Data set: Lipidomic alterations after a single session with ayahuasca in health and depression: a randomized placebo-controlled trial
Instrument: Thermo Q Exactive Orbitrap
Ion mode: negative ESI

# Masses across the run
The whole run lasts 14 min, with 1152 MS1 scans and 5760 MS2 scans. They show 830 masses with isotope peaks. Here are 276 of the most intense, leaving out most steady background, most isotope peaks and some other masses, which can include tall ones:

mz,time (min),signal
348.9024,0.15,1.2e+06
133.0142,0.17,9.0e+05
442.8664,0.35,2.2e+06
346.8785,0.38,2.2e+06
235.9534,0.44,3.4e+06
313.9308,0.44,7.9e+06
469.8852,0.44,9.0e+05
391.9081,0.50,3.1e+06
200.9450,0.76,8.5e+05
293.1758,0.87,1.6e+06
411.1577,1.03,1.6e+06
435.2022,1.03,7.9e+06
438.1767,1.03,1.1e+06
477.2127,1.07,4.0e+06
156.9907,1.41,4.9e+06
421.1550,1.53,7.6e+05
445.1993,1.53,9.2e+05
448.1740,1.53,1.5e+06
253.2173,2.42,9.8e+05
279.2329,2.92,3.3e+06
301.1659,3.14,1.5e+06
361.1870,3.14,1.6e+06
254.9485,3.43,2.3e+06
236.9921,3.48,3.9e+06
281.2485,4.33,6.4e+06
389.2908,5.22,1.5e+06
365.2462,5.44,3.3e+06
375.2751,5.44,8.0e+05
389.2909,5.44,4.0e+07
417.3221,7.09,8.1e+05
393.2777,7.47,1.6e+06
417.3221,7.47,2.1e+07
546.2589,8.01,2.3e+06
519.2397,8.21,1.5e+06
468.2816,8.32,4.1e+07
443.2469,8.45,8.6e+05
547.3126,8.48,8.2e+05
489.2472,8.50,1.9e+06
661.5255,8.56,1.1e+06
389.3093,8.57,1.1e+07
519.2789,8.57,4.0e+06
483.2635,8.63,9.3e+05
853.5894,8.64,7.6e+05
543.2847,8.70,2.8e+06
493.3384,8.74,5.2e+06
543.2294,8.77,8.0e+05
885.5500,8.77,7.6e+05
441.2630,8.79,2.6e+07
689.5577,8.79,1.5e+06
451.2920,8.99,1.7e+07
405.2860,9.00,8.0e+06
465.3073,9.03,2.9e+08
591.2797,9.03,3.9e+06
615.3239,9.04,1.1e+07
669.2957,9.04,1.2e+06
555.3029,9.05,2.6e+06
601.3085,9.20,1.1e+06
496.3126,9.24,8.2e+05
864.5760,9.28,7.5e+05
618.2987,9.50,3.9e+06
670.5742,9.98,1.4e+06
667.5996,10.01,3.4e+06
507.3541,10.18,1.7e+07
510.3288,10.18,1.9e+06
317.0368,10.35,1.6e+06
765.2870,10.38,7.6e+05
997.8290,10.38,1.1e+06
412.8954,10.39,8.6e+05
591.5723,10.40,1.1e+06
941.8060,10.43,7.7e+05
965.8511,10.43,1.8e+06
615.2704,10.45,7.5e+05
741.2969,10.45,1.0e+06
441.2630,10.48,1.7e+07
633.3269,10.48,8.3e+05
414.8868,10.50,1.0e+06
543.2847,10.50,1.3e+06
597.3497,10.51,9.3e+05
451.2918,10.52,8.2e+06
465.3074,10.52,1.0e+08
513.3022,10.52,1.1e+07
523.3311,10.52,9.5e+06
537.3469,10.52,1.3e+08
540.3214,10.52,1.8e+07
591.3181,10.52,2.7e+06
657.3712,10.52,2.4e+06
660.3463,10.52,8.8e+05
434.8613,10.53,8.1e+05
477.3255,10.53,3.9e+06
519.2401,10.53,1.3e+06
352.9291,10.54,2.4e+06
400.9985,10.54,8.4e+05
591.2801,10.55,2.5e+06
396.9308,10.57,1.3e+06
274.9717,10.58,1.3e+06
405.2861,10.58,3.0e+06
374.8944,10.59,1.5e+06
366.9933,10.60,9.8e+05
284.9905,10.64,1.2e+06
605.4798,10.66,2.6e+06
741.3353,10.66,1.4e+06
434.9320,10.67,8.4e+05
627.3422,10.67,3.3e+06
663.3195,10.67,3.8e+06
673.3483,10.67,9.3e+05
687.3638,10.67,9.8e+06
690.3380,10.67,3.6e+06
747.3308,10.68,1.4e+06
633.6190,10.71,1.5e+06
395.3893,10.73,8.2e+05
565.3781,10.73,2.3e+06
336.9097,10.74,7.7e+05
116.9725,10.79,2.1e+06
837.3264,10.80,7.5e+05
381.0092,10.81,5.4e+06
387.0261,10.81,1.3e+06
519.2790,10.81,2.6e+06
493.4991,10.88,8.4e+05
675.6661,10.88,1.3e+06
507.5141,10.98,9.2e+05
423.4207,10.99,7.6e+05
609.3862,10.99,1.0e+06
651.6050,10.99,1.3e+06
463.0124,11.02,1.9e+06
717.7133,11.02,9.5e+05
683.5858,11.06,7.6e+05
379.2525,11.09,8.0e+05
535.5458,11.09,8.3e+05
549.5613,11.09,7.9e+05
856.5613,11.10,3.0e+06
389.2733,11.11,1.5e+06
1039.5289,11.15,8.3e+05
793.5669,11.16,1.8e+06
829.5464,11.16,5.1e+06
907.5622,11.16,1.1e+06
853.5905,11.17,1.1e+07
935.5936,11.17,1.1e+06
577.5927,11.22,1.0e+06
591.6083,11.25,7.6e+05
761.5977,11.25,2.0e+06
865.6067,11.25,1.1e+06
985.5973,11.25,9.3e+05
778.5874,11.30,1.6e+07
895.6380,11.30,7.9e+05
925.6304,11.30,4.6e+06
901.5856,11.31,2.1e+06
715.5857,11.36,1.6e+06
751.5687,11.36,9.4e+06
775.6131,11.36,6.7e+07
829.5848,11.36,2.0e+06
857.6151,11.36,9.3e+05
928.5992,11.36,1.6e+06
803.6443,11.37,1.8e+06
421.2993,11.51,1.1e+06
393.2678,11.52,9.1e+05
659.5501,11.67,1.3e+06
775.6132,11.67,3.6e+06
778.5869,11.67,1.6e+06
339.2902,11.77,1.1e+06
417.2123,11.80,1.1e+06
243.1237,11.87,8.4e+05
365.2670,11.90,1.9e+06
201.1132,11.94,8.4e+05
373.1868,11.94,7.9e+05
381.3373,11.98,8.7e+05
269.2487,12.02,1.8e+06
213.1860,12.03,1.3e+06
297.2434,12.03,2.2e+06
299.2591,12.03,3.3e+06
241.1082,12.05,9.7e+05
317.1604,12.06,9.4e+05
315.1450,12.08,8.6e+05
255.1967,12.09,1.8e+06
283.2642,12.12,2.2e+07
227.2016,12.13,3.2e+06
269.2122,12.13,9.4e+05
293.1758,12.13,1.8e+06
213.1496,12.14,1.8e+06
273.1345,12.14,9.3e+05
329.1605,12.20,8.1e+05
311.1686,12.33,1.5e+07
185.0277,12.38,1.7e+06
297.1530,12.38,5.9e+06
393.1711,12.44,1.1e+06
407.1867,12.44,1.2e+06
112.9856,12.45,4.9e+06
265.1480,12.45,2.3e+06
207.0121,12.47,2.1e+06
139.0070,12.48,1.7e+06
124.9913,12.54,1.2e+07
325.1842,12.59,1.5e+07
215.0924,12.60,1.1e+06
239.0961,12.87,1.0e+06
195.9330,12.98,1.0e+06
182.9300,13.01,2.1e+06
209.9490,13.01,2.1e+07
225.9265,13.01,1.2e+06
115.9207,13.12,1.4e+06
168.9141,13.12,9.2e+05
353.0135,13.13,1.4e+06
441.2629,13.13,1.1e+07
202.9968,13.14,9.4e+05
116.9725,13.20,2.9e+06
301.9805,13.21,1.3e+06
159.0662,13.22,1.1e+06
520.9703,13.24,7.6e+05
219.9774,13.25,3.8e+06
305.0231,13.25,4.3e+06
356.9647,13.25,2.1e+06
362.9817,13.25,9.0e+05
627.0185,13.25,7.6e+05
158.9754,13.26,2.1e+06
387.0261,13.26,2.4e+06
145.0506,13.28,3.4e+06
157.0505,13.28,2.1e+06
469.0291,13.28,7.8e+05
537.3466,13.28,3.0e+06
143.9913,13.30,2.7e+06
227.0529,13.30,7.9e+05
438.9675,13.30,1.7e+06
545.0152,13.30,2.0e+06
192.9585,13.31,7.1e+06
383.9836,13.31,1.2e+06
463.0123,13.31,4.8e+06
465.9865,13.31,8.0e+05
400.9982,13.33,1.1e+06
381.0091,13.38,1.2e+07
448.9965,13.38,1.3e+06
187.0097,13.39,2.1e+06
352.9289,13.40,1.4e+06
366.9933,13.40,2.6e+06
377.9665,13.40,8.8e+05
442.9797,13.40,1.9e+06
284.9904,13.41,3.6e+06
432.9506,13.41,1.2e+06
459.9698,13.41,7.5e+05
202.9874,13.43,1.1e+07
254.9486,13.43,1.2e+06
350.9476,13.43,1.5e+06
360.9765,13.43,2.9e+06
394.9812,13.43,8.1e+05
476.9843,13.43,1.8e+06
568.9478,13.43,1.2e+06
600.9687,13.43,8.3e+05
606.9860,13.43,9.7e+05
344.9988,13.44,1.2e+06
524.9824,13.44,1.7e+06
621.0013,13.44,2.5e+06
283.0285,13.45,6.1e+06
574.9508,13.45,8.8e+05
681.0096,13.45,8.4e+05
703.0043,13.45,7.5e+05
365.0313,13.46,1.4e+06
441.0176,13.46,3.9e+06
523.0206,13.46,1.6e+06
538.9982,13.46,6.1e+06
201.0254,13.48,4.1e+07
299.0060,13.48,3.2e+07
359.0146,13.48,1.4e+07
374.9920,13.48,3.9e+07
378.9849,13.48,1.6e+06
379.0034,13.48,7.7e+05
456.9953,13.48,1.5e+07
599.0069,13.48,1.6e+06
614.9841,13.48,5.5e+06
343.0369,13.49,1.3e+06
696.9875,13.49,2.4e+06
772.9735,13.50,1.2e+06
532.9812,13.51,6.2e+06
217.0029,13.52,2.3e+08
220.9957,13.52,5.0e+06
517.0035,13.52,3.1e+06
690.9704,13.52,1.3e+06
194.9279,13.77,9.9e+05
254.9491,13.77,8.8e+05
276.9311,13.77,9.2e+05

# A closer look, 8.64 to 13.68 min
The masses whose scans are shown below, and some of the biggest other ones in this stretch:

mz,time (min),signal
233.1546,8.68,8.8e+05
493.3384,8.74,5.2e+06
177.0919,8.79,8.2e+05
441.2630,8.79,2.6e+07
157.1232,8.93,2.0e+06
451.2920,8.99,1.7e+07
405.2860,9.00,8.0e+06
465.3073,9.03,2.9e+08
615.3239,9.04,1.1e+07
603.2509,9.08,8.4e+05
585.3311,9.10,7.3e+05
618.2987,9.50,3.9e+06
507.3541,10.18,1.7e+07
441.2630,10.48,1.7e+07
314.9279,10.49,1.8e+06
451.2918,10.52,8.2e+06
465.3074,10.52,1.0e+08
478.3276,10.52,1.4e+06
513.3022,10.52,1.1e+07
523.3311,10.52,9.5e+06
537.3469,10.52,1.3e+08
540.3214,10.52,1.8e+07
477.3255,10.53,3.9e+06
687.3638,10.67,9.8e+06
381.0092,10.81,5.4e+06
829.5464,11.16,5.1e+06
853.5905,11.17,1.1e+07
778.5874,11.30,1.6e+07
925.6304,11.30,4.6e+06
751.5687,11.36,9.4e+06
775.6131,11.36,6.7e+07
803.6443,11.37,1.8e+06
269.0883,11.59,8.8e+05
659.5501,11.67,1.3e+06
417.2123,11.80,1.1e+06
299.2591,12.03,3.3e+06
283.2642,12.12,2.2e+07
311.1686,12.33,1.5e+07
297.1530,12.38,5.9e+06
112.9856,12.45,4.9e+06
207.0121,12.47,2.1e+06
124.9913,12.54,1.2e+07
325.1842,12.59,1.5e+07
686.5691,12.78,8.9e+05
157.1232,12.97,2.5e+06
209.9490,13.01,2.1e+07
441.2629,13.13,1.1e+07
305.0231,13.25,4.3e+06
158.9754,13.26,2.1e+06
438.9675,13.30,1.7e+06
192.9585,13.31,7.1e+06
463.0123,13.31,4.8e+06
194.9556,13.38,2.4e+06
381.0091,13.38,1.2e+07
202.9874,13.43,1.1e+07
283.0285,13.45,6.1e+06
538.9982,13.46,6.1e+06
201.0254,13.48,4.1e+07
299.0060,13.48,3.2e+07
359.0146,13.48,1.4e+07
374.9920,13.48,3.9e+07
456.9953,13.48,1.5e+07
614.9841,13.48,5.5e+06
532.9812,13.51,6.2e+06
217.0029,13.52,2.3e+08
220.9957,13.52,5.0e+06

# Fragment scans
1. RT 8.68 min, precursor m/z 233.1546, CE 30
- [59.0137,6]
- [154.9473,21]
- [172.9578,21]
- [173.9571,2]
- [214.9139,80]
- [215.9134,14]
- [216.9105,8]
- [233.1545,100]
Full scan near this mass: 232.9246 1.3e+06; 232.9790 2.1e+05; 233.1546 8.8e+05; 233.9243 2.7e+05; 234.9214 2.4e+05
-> Reads as inorganic or metal-containing ion. The spectrum may be mixed.

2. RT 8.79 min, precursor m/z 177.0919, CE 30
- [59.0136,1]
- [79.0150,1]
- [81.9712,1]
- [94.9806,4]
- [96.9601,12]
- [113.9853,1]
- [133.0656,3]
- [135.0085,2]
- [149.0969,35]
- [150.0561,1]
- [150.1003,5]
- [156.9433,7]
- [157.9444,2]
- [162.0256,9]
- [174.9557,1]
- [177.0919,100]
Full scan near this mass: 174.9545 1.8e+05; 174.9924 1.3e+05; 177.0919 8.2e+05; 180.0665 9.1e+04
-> C11H13O2-; most likely C11H14O2 as [M-H]-. No structure assigned.

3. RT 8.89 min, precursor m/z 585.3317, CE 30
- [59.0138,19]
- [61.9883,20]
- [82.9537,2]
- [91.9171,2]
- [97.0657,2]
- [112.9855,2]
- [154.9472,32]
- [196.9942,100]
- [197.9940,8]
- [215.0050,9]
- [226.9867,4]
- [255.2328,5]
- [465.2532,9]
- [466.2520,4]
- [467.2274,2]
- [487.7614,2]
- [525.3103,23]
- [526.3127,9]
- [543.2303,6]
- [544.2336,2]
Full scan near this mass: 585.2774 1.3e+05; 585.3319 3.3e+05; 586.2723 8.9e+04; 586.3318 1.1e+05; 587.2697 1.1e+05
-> Losses from the precursor: C2H4O2 to 525.3103. Small ions: 59.0138 C2H3O2-.

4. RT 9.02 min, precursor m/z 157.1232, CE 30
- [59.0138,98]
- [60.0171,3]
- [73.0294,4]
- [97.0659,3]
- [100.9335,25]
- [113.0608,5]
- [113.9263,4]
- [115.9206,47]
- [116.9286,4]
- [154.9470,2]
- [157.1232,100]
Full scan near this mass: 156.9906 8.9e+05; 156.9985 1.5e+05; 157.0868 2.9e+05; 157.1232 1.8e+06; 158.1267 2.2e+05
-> C9H17O2-; most likely C9H18O2 as [M-H]-. No structure assigned.
Peak assignments:
59.0138 C2H3O2-
113.0608 C6H9O2-
157.1232 C9H17O2- (precursor)

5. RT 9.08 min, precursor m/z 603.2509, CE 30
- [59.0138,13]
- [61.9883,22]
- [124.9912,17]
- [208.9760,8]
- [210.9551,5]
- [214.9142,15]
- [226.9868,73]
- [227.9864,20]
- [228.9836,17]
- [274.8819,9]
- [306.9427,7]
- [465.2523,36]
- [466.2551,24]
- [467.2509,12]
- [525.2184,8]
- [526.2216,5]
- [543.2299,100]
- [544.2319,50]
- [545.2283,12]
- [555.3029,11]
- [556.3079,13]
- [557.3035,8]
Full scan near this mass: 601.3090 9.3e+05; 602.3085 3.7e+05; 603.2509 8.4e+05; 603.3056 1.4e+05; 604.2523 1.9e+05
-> Candidate ion formulas, none certain: C32H38F3N2O4S-, score 0.33. Losses from the precursor: C2H4O2 to 543.2299. Small ions: 59.0138 C2H3O2-.

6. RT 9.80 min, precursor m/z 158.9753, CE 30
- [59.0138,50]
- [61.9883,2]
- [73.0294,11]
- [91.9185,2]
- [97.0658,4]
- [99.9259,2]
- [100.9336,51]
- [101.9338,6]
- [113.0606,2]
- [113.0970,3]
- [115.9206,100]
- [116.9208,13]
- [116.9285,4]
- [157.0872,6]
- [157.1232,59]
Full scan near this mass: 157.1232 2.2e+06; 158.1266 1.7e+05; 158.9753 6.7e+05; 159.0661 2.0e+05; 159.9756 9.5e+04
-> Reads as inorganic or metal-containing ion.

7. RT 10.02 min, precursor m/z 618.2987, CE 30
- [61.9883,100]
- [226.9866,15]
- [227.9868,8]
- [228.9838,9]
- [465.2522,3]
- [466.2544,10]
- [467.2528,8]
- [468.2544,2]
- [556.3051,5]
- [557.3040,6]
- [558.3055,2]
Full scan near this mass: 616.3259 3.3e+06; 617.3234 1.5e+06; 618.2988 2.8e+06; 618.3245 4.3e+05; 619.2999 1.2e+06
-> Candidate ion formulas, none certain: C33H43F3N3O3S-, score 0.35.

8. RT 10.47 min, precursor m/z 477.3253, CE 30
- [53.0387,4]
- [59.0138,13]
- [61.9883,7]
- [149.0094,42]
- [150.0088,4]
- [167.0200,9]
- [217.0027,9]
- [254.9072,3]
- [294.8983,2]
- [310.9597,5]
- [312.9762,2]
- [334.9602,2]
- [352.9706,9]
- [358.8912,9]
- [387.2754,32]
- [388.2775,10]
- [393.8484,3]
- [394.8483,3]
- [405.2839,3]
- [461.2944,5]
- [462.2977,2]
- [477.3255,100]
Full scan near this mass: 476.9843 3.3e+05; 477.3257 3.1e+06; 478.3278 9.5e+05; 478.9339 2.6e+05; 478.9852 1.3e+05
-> Candidate ion formulas, none certain: C25H49O6S-, score 0.09. Small ions: 59.0138 C2H3O2-.

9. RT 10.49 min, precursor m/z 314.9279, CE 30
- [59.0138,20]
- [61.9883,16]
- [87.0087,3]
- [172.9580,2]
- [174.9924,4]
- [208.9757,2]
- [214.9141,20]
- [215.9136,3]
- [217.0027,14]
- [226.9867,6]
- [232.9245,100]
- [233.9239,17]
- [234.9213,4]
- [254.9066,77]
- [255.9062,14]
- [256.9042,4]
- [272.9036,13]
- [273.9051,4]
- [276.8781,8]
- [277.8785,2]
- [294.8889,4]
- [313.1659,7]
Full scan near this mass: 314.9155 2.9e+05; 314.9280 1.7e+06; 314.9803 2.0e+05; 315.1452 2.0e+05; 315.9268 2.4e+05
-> Reads as inorganic or metal-containing ion.

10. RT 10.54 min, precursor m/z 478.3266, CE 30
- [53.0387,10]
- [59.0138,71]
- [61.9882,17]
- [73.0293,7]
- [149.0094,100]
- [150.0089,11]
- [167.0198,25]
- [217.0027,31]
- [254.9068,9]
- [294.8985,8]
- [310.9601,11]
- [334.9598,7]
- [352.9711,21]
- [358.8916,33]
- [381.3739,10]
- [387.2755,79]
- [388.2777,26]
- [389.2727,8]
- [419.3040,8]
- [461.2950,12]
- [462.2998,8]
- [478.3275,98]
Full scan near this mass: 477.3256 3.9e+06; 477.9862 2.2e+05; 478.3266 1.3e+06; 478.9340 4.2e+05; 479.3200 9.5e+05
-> Small ions: 73.0293 C3H5O2-, 59.0138 C2H3O2-.

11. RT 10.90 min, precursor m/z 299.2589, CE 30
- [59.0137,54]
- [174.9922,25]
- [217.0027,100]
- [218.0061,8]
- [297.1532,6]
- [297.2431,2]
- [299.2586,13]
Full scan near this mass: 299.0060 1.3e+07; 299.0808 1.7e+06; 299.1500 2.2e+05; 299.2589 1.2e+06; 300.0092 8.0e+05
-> Ion formula probably C18H35O3-. Some main peaks are unassigned, so the spectrum may be mixed. The spectrum may be mixed.

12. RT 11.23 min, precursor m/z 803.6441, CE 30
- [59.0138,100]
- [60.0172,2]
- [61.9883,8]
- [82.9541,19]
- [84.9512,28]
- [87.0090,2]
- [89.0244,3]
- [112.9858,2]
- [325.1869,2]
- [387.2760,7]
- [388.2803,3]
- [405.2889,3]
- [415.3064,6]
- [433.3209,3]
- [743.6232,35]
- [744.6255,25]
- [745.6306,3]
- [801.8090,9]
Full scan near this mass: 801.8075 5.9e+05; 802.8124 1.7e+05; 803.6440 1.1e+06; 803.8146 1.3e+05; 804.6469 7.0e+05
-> Losses from the precursor: C2H4O2 to 743.6232. Small ions: 59.0138 C2H3O2-.

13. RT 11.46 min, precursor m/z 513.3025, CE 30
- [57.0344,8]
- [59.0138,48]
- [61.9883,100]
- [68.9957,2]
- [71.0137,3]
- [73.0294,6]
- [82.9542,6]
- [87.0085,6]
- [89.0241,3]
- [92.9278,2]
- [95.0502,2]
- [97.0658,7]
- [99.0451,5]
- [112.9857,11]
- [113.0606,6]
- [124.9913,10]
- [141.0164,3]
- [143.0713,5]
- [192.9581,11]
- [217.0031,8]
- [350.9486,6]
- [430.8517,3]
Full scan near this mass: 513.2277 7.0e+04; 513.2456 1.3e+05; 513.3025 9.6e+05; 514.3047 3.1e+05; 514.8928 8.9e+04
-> Small ions: 143.0713 C7H11O3-, 113.0606 C6H9O2-, 97.0658 C6H9O-, 87.0085 C3H3O3-, 73.0294 C3H5O2-, 59.0138 C2H3O2-, 57.0344 C3H5O-.

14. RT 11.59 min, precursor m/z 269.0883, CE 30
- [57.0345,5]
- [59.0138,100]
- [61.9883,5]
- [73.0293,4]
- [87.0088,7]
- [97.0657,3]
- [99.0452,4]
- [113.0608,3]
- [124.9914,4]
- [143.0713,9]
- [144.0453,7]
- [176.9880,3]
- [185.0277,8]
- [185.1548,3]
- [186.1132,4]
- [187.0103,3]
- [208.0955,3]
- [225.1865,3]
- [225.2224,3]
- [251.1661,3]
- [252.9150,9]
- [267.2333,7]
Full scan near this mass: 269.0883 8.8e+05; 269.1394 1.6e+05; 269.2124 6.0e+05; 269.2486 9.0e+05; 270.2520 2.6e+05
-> Candidate ion formulas, none certain: C9H17O9-, score 0.67; C10H13N4O5-, score 0.21. Under C9H17O9-: fragments: 143.0713 C7H11O3-, 99.0452 C5H7O2-, 87.0088 C3H3O3-, 73.0293 C3H5O2-, 59.0138 C2H3O2-, 57.0345 C3H5O-. The spectrum may be mixed.

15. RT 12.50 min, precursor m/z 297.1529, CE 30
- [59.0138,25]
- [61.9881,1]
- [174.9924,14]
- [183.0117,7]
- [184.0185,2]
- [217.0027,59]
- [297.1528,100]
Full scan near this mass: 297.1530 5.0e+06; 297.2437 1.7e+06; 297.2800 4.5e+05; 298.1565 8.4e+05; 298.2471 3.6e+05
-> Ion formula probably C16H25O3S-. The call may need more than this one scan.

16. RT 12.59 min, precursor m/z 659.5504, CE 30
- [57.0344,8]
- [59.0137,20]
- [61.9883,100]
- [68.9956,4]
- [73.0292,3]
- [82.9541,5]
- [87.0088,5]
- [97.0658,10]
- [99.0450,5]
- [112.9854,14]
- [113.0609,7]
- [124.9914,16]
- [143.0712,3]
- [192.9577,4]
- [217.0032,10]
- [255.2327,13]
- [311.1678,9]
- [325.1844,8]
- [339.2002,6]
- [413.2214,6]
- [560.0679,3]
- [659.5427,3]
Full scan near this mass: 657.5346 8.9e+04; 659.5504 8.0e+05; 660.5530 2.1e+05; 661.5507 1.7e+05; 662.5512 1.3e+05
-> Candidate ion formulas, none certain: C37H76N2O5P-, score 0.35. Small ions: 113.0609 C6H9O2-, 99.0450 C5H7O2-, 97.0658 C6H9O-, 87.0088 C3H3O3-, 59.0137 C2H3O2-, 57.0344 C3H5O-.

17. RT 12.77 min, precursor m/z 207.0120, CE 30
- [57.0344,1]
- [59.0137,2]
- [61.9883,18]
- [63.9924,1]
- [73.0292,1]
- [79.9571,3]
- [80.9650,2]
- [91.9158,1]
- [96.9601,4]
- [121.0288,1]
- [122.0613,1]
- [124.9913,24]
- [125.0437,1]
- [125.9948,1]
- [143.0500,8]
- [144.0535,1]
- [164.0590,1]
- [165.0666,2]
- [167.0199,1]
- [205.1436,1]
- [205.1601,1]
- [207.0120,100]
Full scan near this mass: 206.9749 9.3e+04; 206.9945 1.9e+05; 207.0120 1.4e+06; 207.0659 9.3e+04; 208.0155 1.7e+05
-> Composition C10H7O3S-; not identified further.

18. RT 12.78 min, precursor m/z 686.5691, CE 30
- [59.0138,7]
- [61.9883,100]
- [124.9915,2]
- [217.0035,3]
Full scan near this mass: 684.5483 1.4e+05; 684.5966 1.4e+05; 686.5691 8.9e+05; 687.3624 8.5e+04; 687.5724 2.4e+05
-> Candidate ion formulas, none certain: C38H76N3O7-, score 0.11. Small ions: 59.0138 C2H3O2-.

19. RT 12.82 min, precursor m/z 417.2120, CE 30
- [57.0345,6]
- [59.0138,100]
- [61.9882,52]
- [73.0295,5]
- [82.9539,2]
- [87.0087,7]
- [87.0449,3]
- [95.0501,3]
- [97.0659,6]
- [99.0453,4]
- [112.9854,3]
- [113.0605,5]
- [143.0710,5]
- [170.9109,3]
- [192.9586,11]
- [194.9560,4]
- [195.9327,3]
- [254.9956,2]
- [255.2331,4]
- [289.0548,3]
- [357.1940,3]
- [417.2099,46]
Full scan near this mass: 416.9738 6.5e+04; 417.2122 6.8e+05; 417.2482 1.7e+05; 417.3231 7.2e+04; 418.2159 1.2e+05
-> Small ions: 143.0710 C7H11O3-, 113.0605 C6H9O2-, 97.0659 C6H9O-, 87.0087 C3H3O3-, 73.0295 C3H5O2-, 59.0138 C2H3O2-, 57.0345 C3H5O-.

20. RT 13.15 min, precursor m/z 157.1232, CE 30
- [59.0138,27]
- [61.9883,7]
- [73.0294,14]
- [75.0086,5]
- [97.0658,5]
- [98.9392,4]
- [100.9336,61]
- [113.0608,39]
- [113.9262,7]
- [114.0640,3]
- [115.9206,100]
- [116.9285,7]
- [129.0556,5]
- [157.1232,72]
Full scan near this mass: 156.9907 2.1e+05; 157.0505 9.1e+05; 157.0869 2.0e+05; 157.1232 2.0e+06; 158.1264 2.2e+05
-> Ion formula probably C9H17O2-.

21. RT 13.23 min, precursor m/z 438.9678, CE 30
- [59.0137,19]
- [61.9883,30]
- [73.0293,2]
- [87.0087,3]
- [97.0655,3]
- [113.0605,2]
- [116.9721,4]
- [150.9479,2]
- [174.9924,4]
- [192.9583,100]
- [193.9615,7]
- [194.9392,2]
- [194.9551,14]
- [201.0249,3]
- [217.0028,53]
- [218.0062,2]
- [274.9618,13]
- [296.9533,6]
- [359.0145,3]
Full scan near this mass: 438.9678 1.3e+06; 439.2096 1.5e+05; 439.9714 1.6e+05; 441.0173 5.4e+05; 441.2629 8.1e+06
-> Candidate ion formulas, none certain: C13H12ClN2O9S2-, score 0.15. Small ions: 59.0137 C2H3O2-.

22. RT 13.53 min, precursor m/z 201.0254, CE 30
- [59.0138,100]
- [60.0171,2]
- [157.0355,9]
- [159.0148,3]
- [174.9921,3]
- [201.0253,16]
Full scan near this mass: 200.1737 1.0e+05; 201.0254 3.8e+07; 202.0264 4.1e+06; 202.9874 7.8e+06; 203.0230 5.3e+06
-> Candidate ion formulas, none certain: C5H13O4S2-, score 0.09.

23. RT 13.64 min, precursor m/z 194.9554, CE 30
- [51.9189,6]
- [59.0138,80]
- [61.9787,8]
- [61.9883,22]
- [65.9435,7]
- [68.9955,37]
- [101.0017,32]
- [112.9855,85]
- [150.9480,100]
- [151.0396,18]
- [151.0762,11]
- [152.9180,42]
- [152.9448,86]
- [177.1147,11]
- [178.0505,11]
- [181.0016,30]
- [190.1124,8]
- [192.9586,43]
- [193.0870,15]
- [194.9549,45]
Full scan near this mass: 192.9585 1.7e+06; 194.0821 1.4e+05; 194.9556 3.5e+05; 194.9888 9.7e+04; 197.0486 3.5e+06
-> Losses from the precursor: C2H2O to 152.9448.

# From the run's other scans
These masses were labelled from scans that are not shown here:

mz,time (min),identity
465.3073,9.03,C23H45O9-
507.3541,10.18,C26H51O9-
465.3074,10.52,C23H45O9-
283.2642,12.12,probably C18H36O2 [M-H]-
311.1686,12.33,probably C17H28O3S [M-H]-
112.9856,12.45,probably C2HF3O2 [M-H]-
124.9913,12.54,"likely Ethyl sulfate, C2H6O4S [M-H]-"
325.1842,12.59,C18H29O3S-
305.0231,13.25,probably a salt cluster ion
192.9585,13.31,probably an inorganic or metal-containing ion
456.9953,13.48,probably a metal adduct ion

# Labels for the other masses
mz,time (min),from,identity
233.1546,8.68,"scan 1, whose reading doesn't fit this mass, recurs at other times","no label (perhaps background, or a peak's tail)"
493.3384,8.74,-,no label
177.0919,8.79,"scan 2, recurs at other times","probably C11H14O2 [M-H]- (perhaps background, or a peak's tail)"
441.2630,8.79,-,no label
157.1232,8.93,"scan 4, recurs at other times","probably C9H18O2 [M-H]- (perhaps background, or a peak's tail)"
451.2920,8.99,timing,probably [M+HCOO]- of the molecule that gives 465.3073 (C21H42O7)
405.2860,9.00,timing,probably [M-H]- of the molecule that gives 465.3073 (C21H42O7)
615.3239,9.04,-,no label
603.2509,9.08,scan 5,no label
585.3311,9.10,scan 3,no label
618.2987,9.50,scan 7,no label
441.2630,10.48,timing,probably [M+Cl]- of the molecule that gives 465.3074 (C21H42O7)
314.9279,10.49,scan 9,probably an inorganic or metal-containing ion
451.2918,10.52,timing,probably [M+HCOO]- of the molecule that gives 465.3074 (C21H42O7)
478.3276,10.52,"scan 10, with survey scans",probably an isotope peak of 477.3255
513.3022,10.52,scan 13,no label
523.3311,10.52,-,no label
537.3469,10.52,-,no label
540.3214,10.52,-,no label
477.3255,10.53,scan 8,no label
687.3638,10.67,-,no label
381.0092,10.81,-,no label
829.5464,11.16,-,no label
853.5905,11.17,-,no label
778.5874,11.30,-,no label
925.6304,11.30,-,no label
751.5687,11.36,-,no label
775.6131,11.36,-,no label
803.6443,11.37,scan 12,no label
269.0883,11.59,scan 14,no label
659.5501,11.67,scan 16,no label
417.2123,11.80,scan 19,no label
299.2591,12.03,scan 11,tentatively C18H35O3- (the spectrum may be mixed)
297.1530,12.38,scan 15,tentatively C16H25O3S-
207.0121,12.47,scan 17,probably C10H7O3S-
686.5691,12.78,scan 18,no label
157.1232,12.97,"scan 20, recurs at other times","tentatively C9H17O2- (perhaps background, or a peak's tail)"
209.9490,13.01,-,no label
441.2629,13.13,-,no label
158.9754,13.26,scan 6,probably an inorganic or metal-containing ion
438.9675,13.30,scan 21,no label
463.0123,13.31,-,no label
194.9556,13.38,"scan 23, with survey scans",probably an isotope peak of 192.9585
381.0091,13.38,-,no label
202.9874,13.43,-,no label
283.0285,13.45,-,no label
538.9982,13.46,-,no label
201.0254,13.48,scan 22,no label
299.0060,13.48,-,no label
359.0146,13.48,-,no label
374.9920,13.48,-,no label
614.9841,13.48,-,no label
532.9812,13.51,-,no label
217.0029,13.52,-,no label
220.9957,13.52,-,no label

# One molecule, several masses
- At 9.03 min, 3 masses probably come from one molecule, C21H42O7: 465.3073 [M+CH3COO]-, 405.2860 [M-H]- and 451.2920 [M+HCOO]-.
- At 10.52 min, 3 masses probably come from one molecule, C21H42O7: 465.3074 [M+CH3COO]-, 451.2918 [M+HCOO]- and 441.2630 [M+Cl]-.